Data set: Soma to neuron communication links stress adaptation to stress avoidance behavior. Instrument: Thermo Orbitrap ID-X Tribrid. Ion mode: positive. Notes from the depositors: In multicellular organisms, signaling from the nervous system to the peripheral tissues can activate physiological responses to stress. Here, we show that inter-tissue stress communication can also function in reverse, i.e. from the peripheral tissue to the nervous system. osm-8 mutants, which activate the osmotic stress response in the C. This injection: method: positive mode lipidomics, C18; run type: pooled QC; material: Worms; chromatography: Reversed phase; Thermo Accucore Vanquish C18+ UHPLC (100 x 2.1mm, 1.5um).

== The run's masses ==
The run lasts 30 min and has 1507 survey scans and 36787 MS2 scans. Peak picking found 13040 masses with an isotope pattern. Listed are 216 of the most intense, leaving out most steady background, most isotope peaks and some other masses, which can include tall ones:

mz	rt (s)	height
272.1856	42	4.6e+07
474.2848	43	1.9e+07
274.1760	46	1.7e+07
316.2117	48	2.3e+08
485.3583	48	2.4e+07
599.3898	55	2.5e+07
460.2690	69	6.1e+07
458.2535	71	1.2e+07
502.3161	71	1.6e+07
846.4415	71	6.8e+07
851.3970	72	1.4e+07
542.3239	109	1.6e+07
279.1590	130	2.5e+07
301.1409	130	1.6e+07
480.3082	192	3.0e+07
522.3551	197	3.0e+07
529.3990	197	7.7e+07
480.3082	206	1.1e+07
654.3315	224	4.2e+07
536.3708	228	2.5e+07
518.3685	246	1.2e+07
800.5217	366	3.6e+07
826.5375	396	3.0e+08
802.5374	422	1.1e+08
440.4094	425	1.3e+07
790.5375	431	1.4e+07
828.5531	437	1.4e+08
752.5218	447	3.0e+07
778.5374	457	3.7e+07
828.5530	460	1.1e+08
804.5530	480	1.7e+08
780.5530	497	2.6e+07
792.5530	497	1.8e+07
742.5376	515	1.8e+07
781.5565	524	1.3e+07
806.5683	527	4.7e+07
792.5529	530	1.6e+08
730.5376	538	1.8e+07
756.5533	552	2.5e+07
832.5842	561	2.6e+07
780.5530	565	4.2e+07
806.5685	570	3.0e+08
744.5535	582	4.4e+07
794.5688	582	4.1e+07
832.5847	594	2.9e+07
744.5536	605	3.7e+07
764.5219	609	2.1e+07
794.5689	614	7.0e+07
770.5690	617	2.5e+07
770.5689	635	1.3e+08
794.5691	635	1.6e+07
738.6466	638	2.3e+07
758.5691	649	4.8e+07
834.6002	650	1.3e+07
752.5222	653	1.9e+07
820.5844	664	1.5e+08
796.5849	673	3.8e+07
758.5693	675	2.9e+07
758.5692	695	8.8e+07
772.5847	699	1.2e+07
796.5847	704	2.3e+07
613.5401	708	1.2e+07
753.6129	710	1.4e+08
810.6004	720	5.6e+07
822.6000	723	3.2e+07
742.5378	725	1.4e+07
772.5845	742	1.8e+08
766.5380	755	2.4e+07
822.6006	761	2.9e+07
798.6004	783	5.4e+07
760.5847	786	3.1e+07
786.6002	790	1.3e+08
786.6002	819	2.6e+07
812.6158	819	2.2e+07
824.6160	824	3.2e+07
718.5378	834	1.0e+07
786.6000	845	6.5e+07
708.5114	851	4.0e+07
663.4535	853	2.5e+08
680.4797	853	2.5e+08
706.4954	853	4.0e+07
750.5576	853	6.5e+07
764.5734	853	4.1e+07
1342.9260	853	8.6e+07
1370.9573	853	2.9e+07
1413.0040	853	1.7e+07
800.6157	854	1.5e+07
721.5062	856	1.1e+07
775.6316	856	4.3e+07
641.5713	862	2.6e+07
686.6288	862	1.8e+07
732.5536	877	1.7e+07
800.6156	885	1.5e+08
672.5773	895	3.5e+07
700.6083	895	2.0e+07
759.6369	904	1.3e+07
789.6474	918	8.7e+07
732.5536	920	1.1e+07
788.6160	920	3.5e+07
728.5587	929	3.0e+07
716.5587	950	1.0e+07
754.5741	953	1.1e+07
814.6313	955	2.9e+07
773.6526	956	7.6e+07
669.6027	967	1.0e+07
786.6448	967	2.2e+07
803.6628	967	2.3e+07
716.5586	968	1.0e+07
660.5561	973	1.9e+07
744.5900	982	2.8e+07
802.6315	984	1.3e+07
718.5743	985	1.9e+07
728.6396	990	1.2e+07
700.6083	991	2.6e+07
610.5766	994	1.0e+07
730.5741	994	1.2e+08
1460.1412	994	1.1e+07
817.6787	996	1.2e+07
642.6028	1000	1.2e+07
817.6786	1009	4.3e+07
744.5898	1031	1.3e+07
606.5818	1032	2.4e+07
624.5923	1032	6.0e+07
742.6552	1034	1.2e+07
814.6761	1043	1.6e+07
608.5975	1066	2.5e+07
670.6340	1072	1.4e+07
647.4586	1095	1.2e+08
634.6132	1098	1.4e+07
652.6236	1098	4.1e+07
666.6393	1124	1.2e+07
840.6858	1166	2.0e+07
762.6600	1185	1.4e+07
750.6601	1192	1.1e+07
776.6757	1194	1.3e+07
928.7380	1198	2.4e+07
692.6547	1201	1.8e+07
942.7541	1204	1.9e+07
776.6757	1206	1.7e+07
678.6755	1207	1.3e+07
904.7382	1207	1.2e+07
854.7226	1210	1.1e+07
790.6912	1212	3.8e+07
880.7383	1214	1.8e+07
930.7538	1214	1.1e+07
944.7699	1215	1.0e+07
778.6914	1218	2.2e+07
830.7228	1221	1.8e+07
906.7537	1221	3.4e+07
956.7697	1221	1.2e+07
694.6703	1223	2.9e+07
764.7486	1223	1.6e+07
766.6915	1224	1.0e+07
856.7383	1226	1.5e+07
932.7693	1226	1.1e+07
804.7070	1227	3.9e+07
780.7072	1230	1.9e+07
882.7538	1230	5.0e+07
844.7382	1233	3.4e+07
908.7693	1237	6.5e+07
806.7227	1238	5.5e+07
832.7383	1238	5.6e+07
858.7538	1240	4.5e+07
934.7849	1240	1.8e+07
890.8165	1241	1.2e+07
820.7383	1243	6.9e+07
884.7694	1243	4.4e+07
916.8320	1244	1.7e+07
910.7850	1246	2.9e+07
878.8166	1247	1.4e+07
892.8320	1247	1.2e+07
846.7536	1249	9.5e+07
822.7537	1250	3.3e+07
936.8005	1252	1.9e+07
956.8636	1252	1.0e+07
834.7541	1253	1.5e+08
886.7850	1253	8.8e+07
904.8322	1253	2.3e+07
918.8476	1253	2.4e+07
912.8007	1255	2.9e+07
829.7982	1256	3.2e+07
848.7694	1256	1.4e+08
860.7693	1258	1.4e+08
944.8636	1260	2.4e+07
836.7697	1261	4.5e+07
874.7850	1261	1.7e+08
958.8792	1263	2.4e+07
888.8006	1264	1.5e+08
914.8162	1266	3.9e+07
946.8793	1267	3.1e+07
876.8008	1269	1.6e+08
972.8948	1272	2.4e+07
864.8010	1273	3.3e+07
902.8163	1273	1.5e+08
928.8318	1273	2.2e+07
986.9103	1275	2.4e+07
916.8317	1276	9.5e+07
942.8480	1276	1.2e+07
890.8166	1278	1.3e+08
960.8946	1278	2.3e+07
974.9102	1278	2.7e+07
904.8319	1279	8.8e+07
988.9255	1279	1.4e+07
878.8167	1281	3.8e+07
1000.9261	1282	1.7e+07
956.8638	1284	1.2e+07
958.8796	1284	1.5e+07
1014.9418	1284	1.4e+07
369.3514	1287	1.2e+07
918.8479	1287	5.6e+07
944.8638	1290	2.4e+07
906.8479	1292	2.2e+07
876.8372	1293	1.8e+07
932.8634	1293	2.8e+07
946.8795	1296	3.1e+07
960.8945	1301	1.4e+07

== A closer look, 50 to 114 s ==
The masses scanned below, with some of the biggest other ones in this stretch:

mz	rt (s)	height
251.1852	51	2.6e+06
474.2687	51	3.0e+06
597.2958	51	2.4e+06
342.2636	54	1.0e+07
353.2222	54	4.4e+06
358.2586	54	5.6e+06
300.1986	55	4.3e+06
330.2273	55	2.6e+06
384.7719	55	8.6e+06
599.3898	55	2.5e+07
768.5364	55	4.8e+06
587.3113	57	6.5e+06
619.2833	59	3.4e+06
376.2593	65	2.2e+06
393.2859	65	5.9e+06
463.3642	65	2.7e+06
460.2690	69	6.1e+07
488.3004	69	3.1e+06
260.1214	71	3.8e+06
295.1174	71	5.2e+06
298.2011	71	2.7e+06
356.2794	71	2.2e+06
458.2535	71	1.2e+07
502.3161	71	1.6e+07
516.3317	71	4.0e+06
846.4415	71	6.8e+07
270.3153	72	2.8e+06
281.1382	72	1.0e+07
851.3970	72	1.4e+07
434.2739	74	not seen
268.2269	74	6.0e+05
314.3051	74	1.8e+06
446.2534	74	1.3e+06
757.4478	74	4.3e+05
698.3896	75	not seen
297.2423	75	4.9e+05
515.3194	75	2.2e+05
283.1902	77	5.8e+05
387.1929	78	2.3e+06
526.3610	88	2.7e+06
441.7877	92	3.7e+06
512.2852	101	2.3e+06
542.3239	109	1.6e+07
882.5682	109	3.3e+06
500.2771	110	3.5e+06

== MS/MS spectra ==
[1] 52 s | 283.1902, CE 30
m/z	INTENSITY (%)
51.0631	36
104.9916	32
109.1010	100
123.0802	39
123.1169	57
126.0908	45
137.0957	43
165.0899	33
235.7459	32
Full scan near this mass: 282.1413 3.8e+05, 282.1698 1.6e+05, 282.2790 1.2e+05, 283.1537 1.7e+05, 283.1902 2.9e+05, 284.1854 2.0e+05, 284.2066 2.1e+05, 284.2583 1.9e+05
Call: Ion formula probably C16H27O4+. This scan alone may not settle the call. The spectrum may be mixed.

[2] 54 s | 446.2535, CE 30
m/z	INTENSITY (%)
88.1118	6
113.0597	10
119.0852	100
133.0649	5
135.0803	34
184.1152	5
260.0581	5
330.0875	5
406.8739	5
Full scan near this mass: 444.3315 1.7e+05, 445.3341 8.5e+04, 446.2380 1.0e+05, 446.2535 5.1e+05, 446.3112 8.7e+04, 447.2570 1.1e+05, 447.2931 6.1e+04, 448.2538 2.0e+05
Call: Peaks explained: 135.0803 C9H11O+, 133.0649 C9H9O+, 119.0852 C9H11+, 113.0597 C6H9O2+. Likely formula C25H32O6 ([M+NH4]+, ion C25H36NO6+).
Structure candidates for C25H32O6 [M+NH4]+, most likely first:
- 13% Cc1ccc(C2OC(C(O)CO)C3OC(c4ccc(C)c(C)c4)OC(C)C3O2)cc1C
- 9% Cc1ccc(C2OC3COC(c4ccc(C(C)C)cc4)OC3C(C(O)CO)O2)cc1C
- 5% Cc1ccc(C2OCC3OC(c4ccc(C(C)C)cc4)OC(C(O)CO)C3O2)cc1C
- 73% not listed

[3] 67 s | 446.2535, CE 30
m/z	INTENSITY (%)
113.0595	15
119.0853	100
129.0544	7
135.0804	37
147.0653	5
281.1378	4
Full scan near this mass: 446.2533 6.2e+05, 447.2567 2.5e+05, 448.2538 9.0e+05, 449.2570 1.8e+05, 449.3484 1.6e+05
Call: Fragments: 135.0804 C9H11O+, 119.0853 C9H11+, 113.0595 C6H9O2+. Likely formula C25H32O6 ([M+NH4]+, ion C25H36NO6+).
Structure candidates for C25H32O6 [M+NH4]+, most likely first:
- 13% Cc1ccc(C2OC(C(O)CO)C3OC(c4ccc(C)c(C)c4)OC(C)C3O2)cc1C
- 9% Cc1ccc(C2OC3COC(c4ccc(C(C)C)cc4)OC3C(C(O)CO)O2)cc1C
- 5% Cc1ccc(C2OCC3OC(c4ccc(C(C)C)cc4)OC(C(O)CO)C3O2)cc1C
- 73% not listed

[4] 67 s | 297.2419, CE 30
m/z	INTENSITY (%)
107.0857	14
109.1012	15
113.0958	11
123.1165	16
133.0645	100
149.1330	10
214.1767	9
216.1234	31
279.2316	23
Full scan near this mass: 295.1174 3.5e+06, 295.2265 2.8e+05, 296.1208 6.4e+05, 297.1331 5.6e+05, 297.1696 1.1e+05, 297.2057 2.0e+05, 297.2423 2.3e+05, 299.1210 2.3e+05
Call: Ion formula C18H33O3+; adduct and structure open.

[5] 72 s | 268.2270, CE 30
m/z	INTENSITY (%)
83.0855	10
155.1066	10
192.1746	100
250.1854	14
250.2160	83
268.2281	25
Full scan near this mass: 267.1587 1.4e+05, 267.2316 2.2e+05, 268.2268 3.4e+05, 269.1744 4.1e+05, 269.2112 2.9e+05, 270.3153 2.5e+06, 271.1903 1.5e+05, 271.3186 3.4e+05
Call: Assigned ions: 250.2160 C16H28NO+, 192.1746 C13H22N+. Ion formula C16H30NO2+; adduct and structure open.

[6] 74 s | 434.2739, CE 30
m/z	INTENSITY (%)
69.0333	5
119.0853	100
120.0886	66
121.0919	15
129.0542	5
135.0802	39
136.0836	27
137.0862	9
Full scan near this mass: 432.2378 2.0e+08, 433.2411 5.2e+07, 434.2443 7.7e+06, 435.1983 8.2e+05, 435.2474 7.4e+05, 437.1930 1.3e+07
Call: Small ions: 135.0802 C9H11O+, 129.0542 C6H9O3+, 119.0853 C9H11+, 69.0333 C4H5O+.

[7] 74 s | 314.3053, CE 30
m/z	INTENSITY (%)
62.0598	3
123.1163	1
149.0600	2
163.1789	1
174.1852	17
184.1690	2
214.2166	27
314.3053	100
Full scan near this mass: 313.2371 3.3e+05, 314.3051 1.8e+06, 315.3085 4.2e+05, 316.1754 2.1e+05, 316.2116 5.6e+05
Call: Assigned ions: 214.2166 C13H28NO+, 174.1852 C10H24NO+, 62.0598 C2H8NO+. Likely formula C19H39NO2 ([M+H]+, ion C19H40NO2+).

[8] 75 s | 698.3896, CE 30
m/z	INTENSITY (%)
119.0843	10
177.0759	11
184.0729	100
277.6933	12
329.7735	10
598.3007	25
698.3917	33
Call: Formula candidates: C39H56NO10+ 0.31.

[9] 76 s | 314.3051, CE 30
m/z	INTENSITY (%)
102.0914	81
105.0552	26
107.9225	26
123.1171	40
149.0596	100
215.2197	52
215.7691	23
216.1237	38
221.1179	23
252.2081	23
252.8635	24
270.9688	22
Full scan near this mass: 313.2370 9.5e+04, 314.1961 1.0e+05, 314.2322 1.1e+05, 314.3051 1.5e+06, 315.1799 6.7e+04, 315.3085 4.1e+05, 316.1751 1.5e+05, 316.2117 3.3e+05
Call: Ion formula C19H40NO2+; adduct and structure open. This scan alone may not settle the call. Some main peaks are unassigned, so the spectrum may be mixed.

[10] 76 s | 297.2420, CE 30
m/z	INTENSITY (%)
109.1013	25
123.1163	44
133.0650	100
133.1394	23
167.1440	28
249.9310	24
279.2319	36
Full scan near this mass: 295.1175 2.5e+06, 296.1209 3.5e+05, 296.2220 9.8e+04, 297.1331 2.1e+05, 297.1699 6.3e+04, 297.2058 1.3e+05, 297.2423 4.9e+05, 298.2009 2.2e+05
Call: Fragment formulas: 133.0650 C9H9O+, 123.1163 C9H15+. Ion formula probably C18H33O3+.

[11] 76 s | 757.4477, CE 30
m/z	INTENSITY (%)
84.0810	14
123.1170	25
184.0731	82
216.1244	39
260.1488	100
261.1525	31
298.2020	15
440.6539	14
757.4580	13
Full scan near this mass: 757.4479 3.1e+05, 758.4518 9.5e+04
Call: Small ions: 123.1170 C9H15+, 84.0810 C5H10N+.

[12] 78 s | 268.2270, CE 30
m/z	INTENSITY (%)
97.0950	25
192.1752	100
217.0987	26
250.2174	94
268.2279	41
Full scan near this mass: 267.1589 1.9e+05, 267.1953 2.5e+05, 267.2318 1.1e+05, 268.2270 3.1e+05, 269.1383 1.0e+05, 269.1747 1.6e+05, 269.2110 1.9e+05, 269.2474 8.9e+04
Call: Ion formula C16H30NO2+; adduct and structure open. This scan alone may not settle the call.

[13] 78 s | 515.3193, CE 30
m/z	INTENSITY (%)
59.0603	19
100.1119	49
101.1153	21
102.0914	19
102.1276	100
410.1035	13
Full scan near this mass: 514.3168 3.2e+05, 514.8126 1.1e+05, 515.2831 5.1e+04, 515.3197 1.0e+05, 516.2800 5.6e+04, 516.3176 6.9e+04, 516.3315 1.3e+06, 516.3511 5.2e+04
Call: Ion formula probably C30H44NO6+. What was isolated is the M+1 isotope of that ion. The spectrum may be mixed.

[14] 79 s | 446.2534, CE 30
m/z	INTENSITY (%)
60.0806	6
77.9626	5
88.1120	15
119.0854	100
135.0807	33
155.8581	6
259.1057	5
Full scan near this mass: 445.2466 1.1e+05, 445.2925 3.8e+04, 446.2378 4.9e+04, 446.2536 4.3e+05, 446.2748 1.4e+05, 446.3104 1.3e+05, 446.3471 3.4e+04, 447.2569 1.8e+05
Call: Likely formula C25H32O6 ([M+NH4]+, ion C25H36NO6+). This scan alone may not settle the call.
Structure candidates for C25H32O6 [M+NH4]+, most likely first:
- 12% Cc1ccc(C2OC(C(O)CO)C3OC(c4ccc(C)c(C)c4)OC(C)C3O2)cc1C
- 8% Cc1ccc(C2OC3COC(c4ccc(C(C)C)cc4)OC3C(C(O)CO)O2)cc1C
- 5% Cc1ccc(C2OCC3OC(c4ccc(C(C)C)cc4)OC(C(O)CO)C3O2)cc1C
- 75% not listed

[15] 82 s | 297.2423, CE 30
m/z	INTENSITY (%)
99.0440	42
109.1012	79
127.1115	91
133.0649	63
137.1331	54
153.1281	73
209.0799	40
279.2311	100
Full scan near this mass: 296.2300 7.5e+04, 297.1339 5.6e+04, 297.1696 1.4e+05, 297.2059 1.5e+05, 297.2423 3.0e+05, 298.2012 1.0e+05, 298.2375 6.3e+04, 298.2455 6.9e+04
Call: Assigned product ions: 279.2311 C18H31O2+, 153.1281 C10H17O+, 127.1115 C8H15O+, 109.1012 C8H13+. Likely formula C18H32O3 ([M+H]+, ion C18H33O3+).

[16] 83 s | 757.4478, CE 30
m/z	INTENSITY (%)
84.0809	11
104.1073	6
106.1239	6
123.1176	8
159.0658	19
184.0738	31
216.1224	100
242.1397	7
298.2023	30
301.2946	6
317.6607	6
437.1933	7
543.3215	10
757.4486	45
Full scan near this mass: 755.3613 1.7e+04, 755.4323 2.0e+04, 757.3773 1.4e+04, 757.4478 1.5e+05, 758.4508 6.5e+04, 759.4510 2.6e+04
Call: Small ions: 159.0658 C8H7N4+, 84.0809 C5H10N+.

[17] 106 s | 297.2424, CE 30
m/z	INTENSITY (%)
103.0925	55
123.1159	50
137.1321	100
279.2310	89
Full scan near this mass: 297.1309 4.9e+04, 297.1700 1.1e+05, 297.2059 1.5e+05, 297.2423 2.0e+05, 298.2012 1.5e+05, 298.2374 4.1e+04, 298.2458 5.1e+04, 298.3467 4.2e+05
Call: Assigned ions: 279.2310 C18H31O2+, 137.1321 C10H17+, 123.1159 C9H15+. Likely formula C18H32O3 ([M+H]+, ion C18H33O3+). The spectrum may be mixed.

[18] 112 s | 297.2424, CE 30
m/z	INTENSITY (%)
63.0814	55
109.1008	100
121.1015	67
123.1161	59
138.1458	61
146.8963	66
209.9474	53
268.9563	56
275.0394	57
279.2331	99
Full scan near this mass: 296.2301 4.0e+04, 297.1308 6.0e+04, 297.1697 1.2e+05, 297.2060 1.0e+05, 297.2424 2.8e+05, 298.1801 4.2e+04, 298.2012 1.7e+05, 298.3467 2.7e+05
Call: Assigned product ions: 123.1161 C9H15+, 121.1015 C9H13+, 109.1008 C8H13+. Tentatively the lipid FA 18:2;O (C18H32O3, [M+H]+). The spectrum may be mixed.

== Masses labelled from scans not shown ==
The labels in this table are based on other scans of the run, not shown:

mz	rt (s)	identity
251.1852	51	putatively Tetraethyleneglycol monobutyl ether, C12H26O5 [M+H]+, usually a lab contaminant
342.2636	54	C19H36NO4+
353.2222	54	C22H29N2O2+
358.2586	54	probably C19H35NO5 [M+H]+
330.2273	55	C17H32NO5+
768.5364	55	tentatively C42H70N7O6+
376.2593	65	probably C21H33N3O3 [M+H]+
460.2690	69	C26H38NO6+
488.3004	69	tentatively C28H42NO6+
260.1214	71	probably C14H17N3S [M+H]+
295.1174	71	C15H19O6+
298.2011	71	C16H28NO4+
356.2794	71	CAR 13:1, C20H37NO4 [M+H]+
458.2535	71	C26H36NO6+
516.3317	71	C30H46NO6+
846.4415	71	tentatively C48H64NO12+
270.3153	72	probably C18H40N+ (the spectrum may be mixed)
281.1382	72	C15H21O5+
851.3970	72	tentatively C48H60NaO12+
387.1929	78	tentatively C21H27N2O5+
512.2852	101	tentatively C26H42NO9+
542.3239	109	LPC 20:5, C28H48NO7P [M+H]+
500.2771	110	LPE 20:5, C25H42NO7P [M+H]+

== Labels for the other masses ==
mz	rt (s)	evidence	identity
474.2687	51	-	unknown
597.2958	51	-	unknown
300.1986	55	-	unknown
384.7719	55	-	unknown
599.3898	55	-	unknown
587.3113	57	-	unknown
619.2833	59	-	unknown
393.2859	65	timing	probably [M+NH4]+ of the molecule that gives 376.2593 (C21H33N3O3)
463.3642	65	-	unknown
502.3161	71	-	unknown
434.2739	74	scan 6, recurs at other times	unknown (perhaps background, or a peak's tail)
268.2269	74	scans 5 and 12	C16H30NO2+
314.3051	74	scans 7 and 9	probably C19H39NO2 [M+H]+
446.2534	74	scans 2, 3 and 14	probably C25H32O6 [M+NH4]+
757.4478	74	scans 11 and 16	unknown
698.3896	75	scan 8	unknown
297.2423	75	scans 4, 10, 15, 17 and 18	tentatively FA 18:2;O, C18H32O3 [M+H]+ (the spectrum may be mixed)
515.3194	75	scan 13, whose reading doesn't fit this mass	unknown
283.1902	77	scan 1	tentatively C16H27O4+ (the spectrum may be mixed)
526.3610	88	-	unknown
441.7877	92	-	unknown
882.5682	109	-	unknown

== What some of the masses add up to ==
- At 65 s, 2 masses probably come from one molecule, C21H33N3O3: 376.2593 [M+H]+ and 393.2859 [M+NH4]+.